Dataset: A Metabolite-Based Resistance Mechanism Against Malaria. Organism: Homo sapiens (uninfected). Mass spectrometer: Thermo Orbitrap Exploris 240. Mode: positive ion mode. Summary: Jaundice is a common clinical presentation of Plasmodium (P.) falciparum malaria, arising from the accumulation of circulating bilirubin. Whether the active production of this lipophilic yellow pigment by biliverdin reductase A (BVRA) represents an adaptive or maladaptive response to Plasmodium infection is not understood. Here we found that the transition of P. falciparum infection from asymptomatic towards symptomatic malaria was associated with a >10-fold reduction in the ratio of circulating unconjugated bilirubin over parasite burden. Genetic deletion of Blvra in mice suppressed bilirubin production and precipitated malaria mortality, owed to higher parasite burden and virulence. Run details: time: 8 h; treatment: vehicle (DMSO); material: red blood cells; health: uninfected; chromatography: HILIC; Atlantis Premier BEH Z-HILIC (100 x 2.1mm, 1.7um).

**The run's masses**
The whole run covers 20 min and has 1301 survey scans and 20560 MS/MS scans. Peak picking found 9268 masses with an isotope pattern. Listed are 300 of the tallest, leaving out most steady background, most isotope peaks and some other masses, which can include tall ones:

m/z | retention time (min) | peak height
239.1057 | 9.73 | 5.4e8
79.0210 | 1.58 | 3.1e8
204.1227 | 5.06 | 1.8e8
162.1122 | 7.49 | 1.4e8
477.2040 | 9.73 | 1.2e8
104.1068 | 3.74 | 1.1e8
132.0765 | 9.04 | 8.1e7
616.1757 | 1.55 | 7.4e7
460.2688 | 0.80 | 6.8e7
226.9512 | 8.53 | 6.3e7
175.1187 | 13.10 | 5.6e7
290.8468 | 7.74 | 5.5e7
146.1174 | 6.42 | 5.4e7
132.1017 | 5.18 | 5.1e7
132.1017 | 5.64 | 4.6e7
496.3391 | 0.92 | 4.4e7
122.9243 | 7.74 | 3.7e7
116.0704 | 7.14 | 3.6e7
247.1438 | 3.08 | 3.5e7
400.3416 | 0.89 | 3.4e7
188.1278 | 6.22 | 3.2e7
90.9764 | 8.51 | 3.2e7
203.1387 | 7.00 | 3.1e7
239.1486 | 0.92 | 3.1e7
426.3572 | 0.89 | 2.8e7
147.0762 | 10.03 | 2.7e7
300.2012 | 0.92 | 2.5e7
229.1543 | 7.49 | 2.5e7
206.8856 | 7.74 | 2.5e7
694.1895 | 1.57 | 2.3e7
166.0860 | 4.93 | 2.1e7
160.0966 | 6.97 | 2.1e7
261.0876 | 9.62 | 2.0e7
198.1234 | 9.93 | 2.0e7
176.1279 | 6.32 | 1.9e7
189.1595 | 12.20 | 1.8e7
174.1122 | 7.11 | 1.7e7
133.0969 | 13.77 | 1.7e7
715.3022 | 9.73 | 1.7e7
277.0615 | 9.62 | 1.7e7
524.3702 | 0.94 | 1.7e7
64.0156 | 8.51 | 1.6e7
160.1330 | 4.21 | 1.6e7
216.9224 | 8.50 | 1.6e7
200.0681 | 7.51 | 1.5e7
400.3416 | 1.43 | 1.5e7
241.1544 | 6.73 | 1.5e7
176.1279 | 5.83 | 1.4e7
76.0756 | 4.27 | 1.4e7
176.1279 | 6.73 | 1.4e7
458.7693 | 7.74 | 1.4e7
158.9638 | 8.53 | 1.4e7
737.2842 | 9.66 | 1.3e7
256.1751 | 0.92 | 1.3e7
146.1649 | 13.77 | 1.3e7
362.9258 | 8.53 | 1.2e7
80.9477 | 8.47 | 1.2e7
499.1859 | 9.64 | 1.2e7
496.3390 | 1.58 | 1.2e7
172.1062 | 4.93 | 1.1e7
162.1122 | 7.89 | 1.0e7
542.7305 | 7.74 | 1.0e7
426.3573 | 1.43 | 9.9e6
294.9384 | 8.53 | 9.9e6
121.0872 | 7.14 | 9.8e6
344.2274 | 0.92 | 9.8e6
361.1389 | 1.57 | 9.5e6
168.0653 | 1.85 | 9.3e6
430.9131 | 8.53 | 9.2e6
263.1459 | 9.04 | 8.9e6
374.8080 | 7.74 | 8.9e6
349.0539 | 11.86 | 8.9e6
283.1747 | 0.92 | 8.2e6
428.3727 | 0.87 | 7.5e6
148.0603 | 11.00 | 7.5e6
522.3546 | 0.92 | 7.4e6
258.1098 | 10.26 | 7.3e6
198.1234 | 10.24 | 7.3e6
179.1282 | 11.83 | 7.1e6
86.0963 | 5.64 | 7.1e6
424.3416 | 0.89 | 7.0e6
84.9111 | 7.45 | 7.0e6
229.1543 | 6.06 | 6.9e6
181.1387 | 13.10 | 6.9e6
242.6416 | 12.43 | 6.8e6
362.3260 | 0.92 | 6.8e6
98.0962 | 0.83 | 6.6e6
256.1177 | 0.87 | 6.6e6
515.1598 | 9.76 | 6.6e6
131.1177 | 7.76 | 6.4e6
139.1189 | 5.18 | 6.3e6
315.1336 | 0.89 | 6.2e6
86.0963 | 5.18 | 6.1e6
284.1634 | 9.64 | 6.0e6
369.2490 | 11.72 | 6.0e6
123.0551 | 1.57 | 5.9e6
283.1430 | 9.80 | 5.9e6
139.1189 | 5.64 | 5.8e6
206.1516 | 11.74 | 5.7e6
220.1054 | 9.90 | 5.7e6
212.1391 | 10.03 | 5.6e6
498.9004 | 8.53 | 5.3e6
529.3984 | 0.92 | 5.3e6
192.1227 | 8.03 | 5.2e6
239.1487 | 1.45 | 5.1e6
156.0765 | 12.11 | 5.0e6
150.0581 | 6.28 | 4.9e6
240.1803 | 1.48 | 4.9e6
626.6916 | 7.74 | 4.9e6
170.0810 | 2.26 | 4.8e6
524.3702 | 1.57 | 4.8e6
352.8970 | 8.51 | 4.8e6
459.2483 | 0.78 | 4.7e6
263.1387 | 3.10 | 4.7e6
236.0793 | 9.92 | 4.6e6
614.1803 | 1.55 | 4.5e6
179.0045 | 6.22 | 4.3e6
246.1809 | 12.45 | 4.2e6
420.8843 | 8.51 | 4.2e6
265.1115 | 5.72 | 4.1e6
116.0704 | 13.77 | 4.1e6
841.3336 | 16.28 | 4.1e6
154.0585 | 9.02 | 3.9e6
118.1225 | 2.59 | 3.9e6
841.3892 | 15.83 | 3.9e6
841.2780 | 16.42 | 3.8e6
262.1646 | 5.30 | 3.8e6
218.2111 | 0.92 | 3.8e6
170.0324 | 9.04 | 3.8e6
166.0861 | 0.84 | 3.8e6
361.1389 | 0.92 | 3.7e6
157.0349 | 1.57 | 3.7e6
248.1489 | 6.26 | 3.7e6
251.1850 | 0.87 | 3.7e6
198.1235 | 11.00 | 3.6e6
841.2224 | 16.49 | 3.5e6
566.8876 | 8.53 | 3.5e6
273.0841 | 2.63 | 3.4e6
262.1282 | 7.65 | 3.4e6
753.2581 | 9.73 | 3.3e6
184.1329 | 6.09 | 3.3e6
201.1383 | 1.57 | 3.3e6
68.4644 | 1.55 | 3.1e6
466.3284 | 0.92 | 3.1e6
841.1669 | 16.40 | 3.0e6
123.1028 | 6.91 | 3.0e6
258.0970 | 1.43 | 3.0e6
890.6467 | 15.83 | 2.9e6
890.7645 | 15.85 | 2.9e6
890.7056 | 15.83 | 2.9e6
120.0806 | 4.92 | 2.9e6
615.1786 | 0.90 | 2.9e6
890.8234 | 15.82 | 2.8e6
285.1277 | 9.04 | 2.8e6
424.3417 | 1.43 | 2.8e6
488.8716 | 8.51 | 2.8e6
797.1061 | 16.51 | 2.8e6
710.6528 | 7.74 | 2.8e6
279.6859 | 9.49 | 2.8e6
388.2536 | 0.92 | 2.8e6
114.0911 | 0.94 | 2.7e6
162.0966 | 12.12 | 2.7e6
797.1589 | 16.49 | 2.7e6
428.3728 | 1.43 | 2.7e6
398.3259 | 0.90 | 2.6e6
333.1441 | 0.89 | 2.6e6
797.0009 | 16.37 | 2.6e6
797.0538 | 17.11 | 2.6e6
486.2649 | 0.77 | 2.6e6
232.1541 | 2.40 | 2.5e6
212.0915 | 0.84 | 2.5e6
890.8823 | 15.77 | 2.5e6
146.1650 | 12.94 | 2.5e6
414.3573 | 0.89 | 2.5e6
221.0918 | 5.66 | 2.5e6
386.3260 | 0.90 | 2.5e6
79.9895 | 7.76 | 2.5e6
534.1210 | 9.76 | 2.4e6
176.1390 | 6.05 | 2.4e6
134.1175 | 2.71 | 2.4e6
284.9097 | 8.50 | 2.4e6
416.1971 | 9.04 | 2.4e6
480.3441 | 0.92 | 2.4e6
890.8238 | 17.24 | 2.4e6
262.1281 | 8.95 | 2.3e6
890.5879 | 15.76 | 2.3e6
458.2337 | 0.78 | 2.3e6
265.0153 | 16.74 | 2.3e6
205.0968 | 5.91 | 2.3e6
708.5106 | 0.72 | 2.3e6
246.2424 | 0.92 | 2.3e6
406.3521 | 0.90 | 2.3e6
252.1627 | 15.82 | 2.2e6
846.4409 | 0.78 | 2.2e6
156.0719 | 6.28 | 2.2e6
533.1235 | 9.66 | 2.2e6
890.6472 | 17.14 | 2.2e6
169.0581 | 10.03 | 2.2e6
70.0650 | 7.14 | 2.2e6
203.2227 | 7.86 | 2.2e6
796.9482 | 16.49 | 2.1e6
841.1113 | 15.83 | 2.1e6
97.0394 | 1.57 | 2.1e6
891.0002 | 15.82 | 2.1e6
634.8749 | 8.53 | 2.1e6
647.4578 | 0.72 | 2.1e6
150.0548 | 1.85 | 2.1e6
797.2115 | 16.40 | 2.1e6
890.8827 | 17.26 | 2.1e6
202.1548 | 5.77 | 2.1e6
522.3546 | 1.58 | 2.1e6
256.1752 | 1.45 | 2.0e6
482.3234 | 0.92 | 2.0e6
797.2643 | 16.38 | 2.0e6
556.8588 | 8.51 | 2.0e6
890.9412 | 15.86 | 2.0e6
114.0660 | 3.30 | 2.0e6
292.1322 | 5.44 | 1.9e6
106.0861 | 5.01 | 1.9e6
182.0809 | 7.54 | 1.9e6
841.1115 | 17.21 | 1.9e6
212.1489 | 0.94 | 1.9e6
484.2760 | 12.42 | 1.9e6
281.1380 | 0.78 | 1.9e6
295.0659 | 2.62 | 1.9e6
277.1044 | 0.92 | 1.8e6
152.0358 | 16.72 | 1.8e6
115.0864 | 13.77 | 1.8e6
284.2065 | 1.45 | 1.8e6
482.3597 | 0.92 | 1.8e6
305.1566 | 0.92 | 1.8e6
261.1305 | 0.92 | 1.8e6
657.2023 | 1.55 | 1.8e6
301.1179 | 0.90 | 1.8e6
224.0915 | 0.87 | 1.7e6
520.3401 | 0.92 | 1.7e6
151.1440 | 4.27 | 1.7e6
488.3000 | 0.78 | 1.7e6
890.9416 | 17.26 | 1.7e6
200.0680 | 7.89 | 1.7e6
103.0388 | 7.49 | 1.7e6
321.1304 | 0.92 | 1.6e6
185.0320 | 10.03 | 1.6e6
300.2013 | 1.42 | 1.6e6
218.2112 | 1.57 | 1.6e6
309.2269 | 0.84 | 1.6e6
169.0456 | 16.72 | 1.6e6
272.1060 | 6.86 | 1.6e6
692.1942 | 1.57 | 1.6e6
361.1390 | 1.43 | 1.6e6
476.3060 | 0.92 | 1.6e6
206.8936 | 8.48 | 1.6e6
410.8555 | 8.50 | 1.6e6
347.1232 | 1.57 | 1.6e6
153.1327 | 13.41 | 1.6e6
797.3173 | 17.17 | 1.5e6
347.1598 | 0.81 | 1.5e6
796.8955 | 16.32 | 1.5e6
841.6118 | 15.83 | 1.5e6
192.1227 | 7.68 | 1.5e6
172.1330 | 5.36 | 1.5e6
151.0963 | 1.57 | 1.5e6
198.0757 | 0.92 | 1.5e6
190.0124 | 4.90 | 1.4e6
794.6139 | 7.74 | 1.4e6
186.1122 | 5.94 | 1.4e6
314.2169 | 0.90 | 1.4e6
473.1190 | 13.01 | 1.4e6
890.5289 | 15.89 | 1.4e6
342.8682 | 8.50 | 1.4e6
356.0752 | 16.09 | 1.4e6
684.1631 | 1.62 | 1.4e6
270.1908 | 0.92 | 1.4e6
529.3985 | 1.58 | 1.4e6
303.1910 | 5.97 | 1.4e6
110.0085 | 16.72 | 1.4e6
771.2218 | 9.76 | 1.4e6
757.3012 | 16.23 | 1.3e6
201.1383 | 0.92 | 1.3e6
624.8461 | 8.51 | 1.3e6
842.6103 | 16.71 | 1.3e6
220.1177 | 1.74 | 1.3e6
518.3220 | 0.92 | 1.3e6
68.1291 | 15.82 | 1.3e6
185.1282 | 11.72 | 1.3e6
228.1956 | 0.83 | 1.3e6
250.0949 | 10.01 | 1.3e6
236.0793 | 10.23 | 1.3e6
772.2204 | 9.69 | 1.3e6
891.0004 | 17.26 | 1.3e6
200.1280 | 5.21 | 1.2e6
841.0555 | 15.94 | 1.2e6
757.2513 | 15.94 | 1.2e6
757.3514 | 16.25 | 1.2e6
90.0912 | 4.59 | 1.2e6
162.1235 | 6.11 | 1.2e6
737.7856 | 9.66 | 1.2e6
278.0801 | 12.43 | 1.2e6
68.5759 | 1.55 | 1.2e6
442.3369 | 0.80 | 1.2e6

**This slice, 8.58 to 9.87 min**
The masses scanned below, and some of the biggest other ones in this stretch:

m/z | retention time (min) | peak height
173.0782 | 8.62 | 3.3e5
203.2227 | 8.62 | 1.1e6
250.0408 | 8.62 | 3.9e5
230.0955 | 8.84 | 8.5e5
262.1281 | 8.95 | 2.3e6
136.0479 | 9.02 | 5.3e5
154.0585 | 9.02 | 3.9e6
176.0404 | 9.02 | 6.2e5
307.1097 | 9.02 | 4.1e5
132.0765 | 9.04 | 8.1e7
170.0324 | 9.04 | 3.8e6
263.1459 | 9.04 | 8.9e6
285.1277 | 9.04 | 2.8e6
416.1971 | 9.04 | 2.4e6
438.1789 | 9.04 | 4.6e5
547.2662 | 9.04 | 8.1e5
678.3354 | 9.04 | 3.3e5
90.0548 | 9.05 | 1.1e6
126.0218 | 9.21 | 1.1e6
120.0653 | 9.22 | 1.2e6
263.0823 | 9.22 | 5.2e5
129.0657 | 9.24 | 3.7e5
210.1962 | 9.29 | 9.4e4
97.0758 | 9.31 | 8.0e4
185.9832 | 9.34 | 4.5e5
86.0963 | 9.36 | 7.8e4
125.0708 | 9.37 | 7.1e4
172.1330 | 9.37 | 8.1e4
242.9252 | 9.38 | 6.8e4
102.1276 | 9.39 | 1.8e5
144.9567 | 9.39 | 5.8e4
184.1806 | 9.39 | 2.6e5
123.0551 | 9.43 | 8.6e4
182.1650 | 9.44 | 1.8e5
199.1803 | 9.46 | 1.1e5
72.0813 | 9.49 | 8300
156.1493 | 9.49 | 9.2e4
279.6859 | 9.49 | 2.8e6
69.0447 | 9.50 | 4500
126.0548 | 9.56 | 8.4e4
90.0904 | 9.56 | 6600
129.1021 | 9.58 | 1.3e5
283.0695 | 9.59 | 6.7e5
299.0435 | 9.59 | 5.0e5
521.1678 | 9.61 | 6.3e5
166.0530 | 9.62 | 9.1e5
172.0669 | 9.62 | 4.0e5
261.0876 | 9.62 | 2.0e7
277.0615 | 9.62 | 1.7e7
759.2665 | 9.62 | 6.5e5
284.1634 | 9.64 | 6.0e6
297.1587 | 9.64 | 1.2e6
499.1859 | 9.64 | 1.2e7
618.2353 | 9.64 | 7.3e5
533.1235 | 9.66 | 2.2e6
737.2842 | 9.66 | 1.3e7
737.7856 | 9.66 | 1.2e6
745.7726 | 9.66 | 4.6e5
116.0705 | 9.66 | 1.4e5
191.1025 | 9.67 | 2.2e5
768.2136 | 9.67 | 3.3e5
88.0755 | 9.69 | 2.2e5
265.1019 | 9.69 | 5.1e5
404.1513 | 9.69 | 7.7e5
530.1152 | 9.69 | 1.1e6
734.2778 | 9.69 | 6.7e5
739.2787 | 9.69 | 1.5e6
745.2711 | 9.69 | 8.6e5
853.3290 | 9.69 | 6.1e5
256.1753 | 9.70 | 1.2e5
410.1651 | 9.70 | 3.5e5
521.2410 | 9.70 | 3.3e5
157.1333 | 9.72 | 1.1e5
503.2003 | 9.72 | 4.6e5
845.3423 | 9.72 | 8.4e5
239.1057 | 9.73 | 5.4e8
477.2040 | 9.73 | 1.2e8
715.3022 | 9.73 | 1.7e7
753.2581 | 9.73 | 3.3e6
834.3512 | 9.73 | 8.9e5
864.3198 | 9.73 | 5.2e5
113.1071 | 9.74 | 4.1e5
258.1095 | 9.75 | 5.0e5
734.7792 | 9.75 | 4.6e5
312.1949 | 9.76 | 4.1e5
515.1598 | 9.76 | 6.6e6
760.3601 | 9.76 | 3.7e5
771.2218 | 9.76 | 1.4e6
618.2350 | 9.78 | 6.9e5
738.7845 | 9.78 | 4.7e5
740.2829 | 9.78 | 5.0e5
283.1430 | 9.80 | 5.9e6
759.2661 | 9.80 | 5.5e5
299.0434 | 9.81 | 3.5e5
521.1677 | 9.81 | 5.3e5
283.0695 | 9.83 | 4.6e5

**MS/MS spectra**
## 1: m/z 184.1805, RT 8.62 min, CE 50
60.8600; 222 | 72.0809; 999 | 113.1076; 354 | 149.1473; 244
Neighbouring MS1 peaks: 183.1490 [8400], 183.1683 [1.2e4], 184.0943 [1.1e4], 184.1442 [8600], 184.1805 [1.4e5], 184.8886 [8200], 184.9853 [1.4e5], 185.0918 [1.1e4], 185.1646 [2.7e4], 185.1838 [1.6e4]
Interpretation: C10H22N3+; most likely C10H21N3 as [M+H]+. No structure assigned. Confidence 0.77.
Fragment ions:
72.0809: C4H10N+
113.1076: C6H13N2+ loss of C4H9N

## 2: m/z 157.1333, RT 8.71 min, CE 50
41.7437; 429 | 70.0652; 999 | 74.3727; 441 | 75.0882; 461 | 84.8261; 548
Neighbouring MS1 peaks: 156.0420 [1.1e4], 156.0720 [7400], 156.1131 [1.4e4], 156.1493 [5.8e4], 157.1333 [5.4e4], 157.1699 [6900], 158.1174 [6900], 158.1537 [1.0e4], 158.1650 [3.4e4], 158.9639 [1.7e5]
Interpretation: The ion is C8H17N2O+. This scan alone may not settle the call. Much of the strong signal is not assigned to this ion.

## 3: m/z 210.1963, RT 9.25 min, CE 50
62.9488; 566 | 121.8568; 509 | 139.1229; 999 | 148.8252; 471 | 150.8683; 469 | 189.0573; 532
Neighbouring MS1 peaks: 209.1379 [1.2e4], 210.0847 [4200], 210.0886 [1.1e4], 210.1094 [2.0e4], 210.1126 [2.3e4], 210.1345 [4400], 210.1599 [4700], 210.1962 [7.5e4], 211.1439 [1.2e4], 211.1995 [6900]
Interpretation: Tentative composition C12H24N3+. This scan alone may not settle the call. Much of the strong signal is not assigned to this ion.

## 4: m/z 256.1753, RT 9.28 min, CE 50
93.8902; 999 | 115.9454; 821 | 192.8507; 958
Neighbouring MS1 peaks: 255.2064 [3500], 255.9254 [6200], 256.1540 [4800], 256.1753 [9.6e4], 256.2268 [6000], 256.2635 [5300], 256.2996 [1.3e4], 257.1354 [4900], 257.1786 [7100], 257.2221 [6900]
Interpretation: The ion is C10H26NO6+. This ion alone may not settle the call. Much of the strong signal is not assigned to this ion.

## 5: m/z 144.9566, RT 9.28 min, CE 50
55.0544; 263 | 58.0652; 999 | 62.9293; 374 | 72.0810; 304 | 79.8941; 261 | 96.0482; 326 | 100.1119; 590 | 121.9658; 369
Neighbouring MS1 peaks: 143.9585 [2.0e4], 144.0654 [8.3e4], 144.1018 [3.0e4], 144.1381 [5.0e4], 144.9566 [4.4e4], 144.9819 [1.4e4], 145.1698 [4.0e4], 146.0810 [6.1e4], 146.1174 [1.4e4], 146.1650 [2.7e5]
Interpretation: Likely inorganic or metal-containing ion. Confidence 0.80. The spectrum may be mixed.

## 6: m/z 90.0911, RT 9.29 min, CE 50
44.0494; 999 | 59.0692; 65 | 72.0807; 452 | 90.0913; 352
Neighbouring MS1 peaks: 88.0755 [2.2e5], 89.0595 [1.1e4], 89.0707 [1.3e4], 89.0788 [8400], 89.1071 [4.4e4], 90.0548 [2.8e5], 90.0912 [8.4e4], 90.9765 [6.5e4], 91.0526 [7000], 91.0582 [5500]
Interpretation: C4H12NO+; most likely C4H11NO as [M+H]+. No structure assigned. Confidence 0.83. Likely class: Organonitrogen compounds. The spectrum may be mixed.
Candidates for C4H11NO [M+H]+, with the chance of each:
Dimethylethanolamine, CN(C)CCO (0.43)
2-(ethylamino)ethanol, CCNCCO (0.05)
not listed (0.52)
Fragment ions:
44.0494: C2H6N+ loss of C2H6O
72.0807: C4H10N+ loss of H2O
90.0913: C4H12NO+ (precursor)

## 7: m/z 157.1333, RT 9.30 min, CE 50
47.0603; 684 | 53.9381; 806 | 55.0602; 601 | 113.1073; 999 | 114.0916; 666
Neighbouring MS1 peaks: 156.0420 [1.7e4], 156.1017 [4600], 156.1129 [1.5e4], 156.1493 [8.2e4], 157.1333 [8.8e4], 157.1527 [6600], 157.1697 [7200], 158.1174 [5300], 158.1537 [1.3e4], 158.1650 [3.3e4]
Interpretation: C8H17N2O+; most likely C8H16N2O as [M+H]+. No structure assigned. Confidence 0.72.
Fragment ions:
113.1073: C6H13N2+ loss of C2H4O
114.0916: C6H12NO+ loss of C2H5N

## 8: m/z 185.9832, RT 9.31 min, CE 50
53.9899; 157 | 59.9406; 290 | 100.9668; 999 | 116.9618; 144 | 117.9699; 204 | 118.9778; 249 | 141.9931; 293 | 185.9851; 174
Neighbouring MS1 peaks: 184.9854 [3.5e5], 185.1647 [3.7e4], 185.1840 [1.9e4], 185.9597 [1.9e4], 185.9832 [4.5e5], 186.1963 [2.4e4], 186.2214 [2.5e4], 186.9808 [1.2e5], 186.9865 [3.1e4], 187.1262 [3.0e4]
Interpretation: Likely inorganic or metal-containing ion. Confidence 0.80.

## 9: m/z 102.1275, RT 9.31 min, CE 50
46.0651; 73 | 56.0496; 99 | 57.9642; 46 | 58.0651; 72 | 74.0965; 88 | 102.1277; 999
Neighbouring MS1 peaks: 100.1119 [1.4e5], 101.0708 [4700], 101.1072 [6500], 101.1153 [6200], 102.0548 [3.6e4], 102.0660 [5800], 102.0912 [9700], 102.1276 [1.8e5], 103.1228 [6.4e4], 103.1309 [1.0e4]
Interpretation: C6H16N+; most likely C6H15N as [M+H]+. No structure assigned. Confidence 0.89. Likely class: Organonitrogen compounds.
Candidates for C6H15N [M+H]+, with the chance of each:
Triethylamine, CCN(CC)CC (0.41)
hexylamine, CCCCCCN (0.20)
methanidyl(pentan-2-yl)azanium, [CH2-][NH2+]C(C)CCC (0.08)
not listed (0.31)
Fragment ions:
46.0651: C2H8N+ loss of C4H8
58.0651: C3H8N+ loss of C3H8
74.0965: C4H12N+ loss of C2H4
102.1277: C6H16N+ (precursor)

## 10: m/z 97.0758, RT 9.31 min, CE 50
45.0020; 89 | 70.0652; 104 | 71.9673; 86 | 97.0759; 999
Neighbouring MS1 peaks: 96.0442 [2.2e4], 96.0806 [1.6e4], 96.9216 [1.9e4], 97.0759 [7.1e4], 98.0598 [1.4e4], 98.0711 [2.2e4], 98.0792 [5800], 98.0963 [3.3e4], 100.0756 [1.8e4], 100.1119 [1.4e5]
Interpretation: The ion is C5H9N2+.

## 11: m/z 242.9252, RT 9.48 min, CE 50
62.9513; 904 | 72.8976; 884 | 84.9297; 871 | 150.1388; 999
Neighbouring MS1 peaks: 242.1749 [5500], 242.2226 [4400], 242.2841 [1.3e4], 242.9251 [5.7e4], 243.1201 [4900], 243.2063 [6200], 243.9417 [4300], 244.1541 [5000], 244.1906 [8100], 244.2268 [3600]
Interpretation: Likely inorganic or metal-containing ion. Confidence 0.65.

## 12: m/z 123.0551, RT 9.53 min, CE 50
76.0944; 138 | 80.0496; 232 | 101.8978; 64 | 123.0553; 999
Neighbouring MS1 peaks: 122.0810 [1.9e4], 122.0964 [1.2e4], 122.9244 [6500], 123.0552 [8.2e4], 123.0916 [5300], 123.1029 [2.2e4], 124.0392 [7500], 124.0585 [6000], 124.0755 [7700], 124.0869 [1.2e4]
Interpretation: C6H7N2O+; most likely C6H6N2O as [M+H]+. No structure assigned. Confidence 0.83.
Candidates for C6H6N2O [M+H]+, with the chance of each:
Nicotinamide, NC(=O)c1cccnc1 (0.43)
Isonicotinamide, NC(=O)c1ccncc1 (0.08)
4H-pyrrolo[1,2-e][1,2,5]oxadiazine, C1=NOc2cccn2C1 (0.05)
not listed (0.44)
Fragment ions:
80.0496: C5H6N+ loss of HNCO
123.0553: C6H7N2O+ (precursor)

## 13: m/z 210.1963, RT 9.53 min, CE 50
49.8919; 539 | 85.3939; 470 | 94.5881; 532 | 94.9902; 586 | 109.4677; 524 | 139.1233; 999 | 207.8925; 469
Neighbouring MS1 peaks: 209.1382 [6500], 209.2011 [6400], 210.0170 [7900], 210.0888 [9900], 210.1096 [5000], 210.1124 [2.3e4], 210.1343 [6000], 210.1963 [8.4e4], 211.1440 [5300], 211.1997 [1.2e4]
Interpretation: Tentative composition C12H24N3+. This scan alone may not settle the call. Much of the strong signal is not assigned to this ion.

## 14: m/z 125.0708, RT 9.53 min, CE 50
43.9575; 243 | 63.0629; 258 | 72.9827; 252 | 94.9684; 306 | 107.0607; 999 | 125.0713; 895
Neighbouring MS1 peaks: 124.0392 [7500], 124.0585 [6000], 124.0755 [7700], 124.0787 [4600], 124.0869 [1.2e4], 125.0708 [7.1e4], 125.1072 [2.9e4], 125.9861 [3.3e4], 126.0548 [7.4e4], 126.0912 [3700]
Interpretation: C6H9N2O+; most likely C6H8N2O as [M+H]+. No structure assigned.

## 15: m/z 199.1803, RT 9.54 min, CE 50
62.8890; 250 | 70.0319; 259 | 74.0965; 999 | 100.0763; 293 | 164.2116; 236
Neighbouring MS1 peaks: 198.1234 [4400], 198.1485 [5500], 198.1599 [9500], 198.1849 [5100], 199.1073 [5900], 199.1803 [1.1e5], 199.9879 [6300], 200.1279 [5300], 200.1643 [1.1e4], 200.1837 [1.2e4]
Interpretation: C11H23N2O+; most likely C11H22N2O as [M+H]+. No structure assigned. Confidence 0.75.
Candidates for C11H22N2O [M+H]+, with the chance of each:
3-cyclohexyl-1,1-diethylurea, CCN(CC)C(=O)NC1CCCCC1 (0.37)
not listed (0.63)
Fragment ions:
74.0965: C4H12N+
100.0763: C5H10NO+ loss of C6H13N

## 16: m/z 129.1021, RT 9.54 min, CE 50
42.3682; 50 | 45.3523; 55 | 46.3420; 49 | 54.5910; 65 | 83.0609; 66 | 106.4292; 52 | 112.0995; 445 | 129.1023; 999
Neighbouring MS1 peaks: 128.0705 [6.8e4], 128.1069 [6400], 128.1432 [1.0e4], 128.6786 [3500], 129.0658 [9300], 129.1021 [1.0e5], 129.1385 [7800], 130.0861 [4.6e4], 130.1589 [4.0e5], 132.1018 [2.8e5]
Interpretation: C6H13N2O+; most likely C6H12N2O as [M+H]+. No structure assigned. Confidence 0.88.
Candidates for C6H12N2O [M+H]+, with the chance of each:
1-oxido-4-aza-1-azoniabicyclo[2.2.2]octane, [O-][N+]12CCN(CC1)CC2 (0.24)
N-(3,4,5,6-tetrahydro-2H-azepin-7-yl)hydroxylamine, ONC1=NCCCCC1 (0.14)
CCC1=NCCCN1O (0.06)
not listed (0.56)
Fragment ions:
83.0609: C4H7N2+ loss of C2H6O
129.1023: C6H13N2O+ (precursor)

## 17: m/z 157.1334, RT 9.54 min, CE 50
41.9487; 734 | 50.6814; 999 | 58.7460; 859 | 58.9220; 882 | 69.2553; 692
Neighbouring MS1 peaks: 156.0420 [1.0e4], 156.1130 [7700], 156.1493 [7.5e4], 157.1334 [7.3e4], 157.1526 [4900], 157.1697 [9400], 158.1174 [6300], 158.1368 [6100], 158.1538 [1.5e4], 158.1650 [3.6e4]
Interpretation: The ion is C8H17N2O+. This scan alone may not settle the call. Much of the strong signal is not assigned to this ion.

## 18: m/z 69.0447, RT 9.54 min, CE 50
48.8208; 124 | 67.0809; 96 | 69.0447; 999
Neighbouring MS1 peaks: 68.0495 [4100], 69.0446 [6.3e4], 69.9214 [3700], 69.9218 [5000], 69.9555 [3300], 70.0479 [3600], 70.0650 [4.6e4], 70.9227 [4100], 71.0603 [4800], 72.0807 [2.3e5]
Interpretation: The ion is C3H5N2+. May be an in-source fragment.

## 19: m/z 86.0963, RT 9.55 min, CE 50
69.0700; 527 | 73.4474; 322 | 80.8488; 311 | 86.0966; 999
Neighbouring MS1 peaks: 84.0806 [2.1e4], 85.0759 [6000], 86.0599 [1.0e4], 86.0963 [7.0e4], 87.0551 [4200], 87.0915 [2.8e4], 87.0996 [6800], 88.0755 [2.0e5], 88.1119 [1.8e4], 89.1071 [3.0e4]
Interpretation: The ion is C5H12N+. This scan alone may not settle the call.

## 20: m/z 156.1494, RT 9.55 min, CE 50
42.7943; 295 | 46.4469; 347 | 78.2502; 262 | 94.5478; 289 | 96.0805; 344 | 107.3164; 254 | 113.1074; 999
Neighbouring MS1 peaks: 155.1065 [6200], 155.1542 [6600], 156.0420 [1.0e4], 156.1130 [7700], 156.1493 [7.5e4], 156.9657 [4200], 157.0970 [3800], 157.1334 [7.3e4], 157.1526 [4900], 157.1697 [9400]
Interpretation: C8H18N3+; most likely C8H17N3 as [M+H]+. No structure assigned. Much of the strong signal is not assigned to this ion.

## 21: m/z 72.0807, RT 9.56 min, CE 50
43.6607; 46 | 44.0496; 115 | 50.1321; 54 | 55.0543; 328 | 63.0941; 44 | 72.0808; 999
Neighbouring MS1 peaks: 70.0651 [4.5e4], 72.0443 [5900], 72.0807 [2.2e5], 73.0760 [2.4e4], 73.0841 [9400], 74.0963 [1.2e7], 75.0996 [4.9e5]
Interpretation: C4H10N+; most likely C4H9N as [M+H]+. No structure assigned. Confidence 0.84.
Candidates for C4H9N [M+H]+, with the chance of each:
Pyrrolidine, C1CCNC1 (0.18)
not listed (0.82)
Fragment ions:
44.0496: C2H6N+ loss of C2H4
55.0543: C4H7+ loss of NH3
72.0808: C4H10N+ (precursor)

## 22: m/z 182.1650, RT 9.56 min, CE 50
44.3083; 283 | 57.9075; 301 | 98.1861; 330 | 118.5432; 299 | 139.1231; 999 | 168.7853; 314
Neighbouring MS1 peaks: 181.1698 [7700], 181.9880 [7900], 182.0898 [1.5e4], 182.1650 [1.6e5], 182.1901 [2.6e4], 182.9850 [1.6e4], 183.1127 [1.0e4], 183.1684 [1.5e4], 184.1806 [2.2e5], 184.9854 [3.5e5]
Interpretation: C10H20N3+; most likely C10H19N3 as [M+H]+. No structure assigned. Much of the strong signal is not assigned to this ion.

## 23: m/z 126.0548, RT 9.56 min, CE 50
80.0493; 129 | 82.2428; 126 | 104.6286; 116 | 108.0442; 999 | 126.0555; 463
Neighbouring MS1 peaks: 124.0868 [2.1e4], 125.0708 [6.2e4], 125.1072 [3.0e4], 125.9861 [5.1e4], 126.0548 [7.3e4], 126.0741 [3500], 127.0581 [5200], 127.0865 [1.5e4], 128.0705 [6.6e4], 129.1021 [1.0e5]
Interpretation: C6H8NO2+; most likely C6H7NO2 as [M+H]+. No structure assigned. Confidence 0.98.
Fragment ions:
80.0493: C5H6N+ loss of CH2O2
108.0442: C6H6NO+ loss of H2O
126.0555: C6H8NO2+ (precursor)

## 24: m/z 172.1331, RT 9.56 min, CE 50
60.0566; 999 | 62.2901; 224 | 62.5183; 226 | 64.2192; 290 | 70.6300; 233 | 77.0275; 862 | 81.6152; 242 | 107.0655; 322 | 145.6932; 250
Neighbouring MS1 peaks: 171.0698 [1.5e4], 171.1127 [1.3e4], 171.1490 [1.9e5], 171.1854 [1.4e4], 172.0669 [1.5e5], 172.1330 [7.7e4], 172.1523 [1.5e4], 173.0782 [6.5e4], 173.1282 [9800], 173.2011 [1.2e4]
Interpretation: Tentative composition C9H18NO2+. Much of the strong signal is not assigned to this ion. The spectrum may be mixed.

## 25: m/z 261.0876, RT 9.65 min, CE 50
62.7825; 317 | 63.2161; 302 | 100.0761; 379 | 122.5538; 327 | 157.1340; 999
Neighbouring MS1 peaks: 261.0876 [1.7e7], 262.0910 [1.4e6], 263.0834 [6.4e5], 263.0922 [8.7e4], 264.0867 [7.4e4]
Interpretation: 4-(2-Hydroxyethyl)-1-piperazineethanesulfonic acid, O=S(=O)(O)CCN1CCN(CCO)CC1; C8H18N2O4S, [M+Na]+. No standard was run. Confidence 0.91. Likely class: Diazinanes. This scan alone may not settle the call.
Candidates for C8H18N2O4S [M+Na]+, with the chance of each:
4-(2-Hydroxyethyl)-1-piperazineethanesulfonic acid, O=S(=O)(O)CCN1CCN(CCO)CC1 (0.91)
not listed (0.09)
Fragment ions:
100.0761: C5H10NO+
157.1340: C8H17N2O+ from *CCN1CCN(CCO)CC1

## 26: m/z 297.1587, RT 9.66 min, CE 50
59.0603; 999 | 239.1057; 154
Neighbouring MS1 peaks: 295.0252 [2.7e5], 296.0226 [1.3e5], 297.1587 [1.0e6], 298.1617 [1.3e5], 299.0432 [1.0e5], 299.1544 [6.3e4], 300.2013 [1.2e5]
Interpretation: Tentative composition C18H21N2O2+. This scan alone may not settle the call. Confidence 0.72.
Fragment ions:
59.0603: C2H7N2+
239.1057: C16H15O2+ loss of C2H6N2

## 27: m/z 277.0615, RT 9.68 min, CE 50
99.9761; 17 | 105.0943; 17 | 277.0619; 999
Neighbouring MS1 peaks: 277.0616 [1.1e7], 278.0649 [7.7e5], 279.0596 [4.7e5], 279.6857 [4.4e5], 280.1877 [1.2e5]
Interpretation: Appears at about the same time as scan 25, and the two masses fit one molecule, C8H18N2O4S, as [M+Na]+ there and [M+K]+ here. The ion is then C8H18KN2O4S+.

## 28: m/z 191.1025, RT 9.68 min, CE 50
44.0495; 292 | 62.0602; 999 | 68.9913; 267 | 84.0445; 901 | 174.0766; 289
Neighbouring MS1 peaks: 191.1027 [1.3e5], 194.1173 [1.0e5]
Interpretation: C7H15N2O4+; most likely C7H14N2O4 as [M+H]+. No structure assigned. Confidence 0.92. Likely class: Carboxylic acids and derivatives.
Candidates for C7H14N2O4 [M+H]+, with the chance of each:
2-amino-5-(1-hydroxyethylamino)-5-oxopentanoic acid, CC(O)NC(=O)CCC(N)C(=O)O (0.40)
n5-(2-hydroxyethyl)-l-glutamine, NC(CCC(=O)NCCO)C(=O)O (0.06)
not listed (0.54)
Fragment ions:
44.0495: C2H6N+
62.0602: C2H8NO+
84.0445: C4H6NO+
174.0766: C7H12NO4+ loss of NH3

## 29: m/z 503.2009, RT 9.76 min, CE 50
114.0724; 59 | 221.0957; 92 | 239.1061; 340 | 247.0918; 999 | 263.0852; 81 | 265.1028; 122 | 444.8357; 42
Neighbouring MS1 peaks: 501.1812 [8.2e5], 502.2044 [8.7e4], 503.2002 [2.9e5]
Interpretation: Formula candidates: C25H31N2O9+ 0.10. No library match.

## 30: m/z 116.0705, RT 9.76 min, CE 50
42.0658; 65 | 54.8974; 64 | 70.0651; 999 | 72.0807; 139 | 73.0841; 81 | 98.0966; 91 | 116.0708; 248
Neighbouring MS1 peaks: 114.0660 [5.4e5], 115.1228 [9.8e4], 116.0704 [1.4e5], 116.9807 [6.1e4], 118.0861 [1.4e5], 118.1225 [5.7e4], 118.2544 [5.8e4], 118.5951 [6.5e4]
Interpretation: Proline, O=C(O)C1CCCN1; C5H9NO2, [M+H]+. No standard was run. Confidence 0.94. Likely class: Carboxylic acids and derivatives.
Candidates for C5H9NO2 [M+H]+, with the chance of each:
Proline, O=C(O)C1CCCN1 (0.94)
not listed (0.06)
Fragment ions:
70.0651: C4H8N+ pyrrolinium (proline/pyrrolidine immonium)
72.0807: C4H10N+ loss of CO2
116.0708: C5H10NO2+ (precursor)

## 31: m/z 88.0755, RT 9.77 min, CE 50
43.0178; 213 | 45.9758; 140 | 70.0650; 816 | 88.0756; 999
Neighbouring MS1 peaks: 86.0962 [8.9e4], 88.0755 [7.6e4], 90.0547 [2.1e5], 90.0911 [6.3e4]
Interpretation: The ion is C4H10NO+. May be an in-source fragment. Confidence 1.00.
Fragment ions:
43.0178: C2H3O+ loss of C2H7N
70.0650: C4H8N+ loss of H2O
88.0756: C4H10NO+ (precursor)

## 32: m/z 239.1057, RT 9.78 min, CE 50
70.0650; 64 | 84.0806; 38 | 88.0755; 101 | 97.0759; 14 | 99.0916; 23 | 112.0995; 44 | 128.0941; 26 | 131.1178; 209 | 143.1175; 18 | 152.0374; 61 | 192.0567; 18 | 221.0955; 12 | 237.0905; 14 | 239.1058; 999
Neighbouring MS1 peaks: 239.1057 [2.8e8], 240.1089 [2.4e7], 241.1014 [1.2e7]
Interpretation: [M+H]+, C8H18N2O4S, O=S(=O)([O-])CCN1CC[NH+](CCO)CC1, 4-(2-Hydroxyethyl)-1-piperazineethanesulfonic acid [level 2]. Belongs to Organoheterocyclic compounds / Diazinanes.
Fragment ions:
70.0650: C4H8N+
84.0806: C5H10N+
88.0755: C4H10NO+
97.0759: C5H9N2+
99.0916: C5H11N2+
131.1178: C6H15N2O+
143.1175: C7H15N2O+ loss of CH4O3S
152.0374: C4H10NO3S+ loss of C4H9NO
221.0955: C8H17N2O3S+ loss of H2O
239.1058: C8H19N2O4S+ (precursor)

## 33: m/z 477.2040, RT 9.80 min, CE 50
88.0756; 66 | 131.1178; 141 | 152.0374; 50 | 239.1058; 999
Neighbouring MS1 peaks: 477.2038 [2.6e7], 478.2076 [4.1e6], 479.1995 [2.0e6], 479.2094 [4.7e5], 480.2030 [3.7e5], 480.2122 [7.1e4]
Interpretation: Appears at about the same time as scan 32, and the two masses fit one molecule, C8H18N2O4S, as [M+H]+ there and [2M+H]+ here. The ion is then C16H37N4O8S2+.
Fragment ions:
88.0756: C4H10NO+
131.1178: C6H15N2O+
152.0374: C4H10NO3S+

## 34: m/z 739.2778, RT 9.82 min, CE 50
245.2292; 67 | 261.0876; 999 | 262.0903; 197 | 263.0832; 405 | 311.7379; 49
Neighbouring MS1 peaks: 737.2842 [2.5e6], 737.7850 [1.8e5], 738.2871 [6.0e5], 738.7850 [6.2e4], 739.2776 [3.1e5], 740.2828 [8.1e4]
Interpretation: No formula scored well. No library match.

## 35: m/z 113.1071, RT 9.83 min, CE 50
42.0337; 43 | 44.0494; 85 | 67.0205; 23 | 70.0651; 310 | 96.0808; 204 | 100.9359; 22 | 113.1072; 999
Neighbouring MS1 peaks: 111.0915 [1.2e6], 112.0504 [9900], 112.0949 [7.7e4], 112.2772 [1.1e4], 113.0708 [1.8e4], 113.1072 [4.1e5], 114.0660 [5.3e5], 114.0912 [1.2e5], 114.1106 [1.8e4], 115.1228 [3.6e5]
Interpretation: The ion is C6H13N2+. Confidence 1.00.
Fragment ions:
42.0337: C2H4N+ loss of C4H9N
44.0494: C2H6N+ loss of C4H7N
70.0651: C4H8N+ loss of C2H5N
96.0808: C6H10N+ loss of NH3
113.1072: C6H13N2+ (precursor)

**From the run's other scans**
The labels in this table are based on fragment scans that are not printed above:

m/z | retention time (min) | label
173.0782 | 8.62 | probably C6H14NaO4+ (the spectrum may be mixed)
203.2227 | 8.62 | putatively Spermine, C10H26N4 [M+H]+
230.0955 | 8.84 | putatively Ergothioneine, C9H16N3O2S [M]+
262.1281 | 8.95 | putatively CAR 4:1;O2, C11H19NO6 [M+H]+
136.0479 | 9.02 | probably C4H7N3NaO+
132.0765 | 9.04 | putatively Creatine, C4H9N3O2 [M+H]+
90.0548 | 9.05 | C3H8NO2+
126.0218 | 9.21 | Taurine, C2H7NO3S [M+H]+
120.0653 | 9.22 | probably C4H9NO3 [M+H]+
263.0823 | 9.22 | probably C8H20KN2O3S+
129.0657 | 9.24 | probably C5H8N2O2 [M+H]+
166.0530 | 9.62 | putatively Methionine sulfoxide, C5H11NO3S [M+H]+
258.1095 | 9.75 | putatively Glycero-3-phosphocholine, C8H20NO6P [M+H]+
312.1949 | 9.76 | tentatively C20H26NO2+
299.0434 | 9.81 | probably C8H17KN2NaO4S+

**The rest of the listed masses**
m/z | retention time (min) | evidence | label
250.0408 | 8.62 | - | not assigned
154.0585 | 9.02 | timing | probably [M+Na]+ of the molecule that gives 132.0765 (putatively Creatine)
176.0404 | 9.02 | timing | probably [M+2Na-H]+ of the molecule that gives 132.0765 (putatively Creatine)
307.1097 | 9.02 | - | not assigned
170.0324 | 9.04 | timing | probably [M+K]+ of the molecule that gives 132.0765 (putatively Creatine)
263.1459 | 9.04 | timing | probably [2M+H]+ of the molecule that gives 132.0765 (putatively Creatine)
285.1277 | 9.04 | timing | probably [2M+Na]+ of the molecule that gives 132.0765 (putatively Creatine)
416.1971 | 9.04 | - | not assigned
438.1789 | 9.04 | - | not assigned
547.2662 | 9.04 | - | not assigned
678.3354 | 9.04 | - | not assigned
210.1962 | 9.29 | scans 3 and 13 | tentatively C12H24N3+ (the spectrum may be mixed)
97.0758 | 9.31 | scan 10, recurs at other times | probably C5H9N2+ (perhaps background, or a peak's tail)
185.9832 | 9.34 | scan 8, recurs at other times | probably an inorganic or metal-containing ion (perhaps background, or a peak's tail)
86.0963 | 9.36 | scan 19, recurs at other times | probably C5H12N+ (perhaps background, or a peak's tail)
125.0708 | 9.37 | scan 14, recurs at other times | probably C6H8N2O [M+H]+ (perhaps background, or a peak's tail)
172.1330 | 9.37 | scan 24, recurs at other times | tentatively C9H18NO2+ (the spectrum may be mixed) (perhaps background, or a peak's tail)
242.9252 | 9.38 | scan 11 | probably an inorganic or metal-containing ion
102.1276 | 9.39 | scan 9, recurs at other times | probably C6H15N [M+H]+ (perhaps background, or a peak's tail)
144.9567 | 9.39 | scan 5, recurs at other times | probably an inorganic or metal-containing ion (perhaps background, or a peak's tail)
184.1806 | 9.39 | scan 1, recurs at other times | probably C10H21N3 [M+H]+ (perhaps background, or a peak's tail)
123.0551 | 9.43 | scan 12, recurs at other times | probably C6H6N2O [M+H]+ (perhaps background, or a peak's tail)
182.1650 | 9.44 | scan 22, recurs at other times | probably C10H19N3 [M+H]+ (the spectrum may be mixed) (perhaps background, or a peak's tail)
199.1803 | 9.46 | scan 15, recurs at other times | probably C11H22N2O [M+H]+ (perhaps background, or a peak's tail)
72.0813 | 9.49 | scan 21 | probably C4H9N [M+H]+
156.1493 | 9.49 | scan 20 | probably C8H17N3 [M+H]+ (the spectrum may be mixed)
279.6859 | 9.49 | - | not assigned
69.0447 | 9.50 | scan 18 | probably C3H5N2+
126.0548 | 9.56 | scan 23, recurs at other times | probably C6H7NO2 [M+H]+ (perhaps background, or a peak's tail)
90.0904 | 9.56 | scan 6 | probably C4H11NO [M+H]+ (the spectrum may be mixed)
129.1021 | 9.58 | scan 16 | probably C6H12N2O [M+H]+
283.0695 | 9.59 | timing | probably [M+2Na-H]+ of the molecule that gives 261.0876 (C8H18N2O4S), usually a lab contaminant
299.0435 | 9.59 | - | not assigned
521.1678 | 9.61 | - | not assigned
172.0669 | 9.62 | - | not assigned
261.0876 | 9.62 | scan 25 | likely 4-(2-Hydroxyethyl)-1-piperazineethanesulfonic acid, C8H18N2O4S [M+Na]+, usually a lab contaminant
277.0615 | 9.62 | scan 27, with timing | probably [M+K]+ of the molecule that gives 261.0876 (C8H18N2O4S), usually a lab contaminant
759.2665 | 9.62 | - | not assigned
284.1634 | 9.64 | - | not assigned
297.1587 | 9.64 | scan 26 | tentatively C18H21N2O2+
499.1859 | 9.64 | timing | probably [2M+Na]+ of the molecule that gives 261.0876 (C8H18N2O4S), usually a lab contaminant
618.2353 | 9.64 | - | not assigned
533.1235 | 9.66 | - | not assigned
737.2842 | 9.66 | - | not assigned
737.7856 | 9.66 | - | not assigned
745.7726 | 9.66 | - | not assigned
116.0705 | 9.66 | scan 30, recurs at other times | Proline, C5H9NO2 [M+H]+ (perhaps background, or a peak's tail)
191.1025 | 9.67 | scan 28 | probably C7H14N2O4 [M+H]+
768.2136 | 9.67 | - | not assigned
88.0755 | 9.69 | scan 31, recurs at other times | C4H10NO+ (perhaps background, or a peak's tail)
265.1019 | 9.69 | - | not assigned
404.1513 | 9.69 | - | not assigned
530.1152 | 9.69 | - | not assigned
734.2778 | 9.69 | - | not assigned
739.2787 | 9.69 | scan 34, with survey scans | probably an isotope peak of 737.2842
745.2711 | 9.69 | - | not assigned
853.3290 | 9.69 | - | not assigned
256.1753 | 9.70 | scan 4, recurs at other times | probably C10H26NO6+ (the spectrum may be mixed) (perhaps background, or a peak's tail)
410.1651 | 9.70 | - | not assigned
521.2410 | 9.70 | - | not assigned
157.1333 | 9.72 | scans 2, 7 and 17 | probably C8H16N2O [M+H]+
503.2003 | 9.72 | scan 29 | not assigned
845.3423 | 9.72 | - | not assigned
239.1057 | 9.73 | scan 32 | putatively 4-(2-Hydroxyethyl)-1-piperazineethanesulfonic acid, C8H18N2O4S [M+H]+, usually a lab contaminant
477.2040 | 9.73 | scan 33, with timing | probably [2M+H]+ of the molecule that gives 239.1057 (C8H18N2O4S), usually a lab contaminant
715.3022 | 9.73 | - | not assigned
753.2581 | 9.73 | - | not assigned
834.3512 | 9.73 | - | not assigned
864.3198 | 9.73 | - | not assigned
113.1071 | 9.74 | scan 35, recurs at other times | C6H13N2+ (perhaps background, or a peak's tail)
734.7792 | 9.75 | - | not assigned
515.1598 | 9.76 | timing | probably [2M+K]+ of the molecule that gives 239.1057 (C8H18N2O4S), usually a lab contaminant
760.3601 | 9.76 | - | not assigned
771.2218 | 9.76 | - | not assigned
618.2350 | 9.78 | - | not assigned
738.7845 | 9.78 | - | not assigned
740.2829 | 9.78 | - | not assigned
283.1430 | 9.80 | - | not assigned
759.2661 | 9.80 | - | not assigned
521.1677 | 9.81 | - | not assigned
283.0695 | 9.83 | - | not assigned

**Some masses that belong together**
- At 9.04 min, 6 masses probably come from one molecule, putatively Creatine (C4H9N3O2): 132.0765 [M+H]+, 154.0585 [M+Na]+, 170.0324 [M+K]+, 176.0404 [M+2Na-H]+, 263.1459 [2M+H]+ and 285.1277 [2M+Na]+.
- At 9.62 min, 4 masses probably come from one molecule, likely 4-(2-Hydroxyethyl)-1-piperazineethanesulfonic acid (C8H18N2O4S), usually a lab contaminant: 261.0876 [M+Na]+, 277.0615 [M+K]+, 283.0695 [M+2Na-H]+ and 499.1859 [2M+Na]+.
- At 9.73 min, 3 masses probably come from one molecule, putatively 4-(2-Hydroxyethyl)-1-piperazineethanesulfonic acid (C8H18N2O4S), usually a lab contaminant: 239.1057 [M+H]+, 477.2040 [2M+H]+ and 515.1598 [2M+K]+.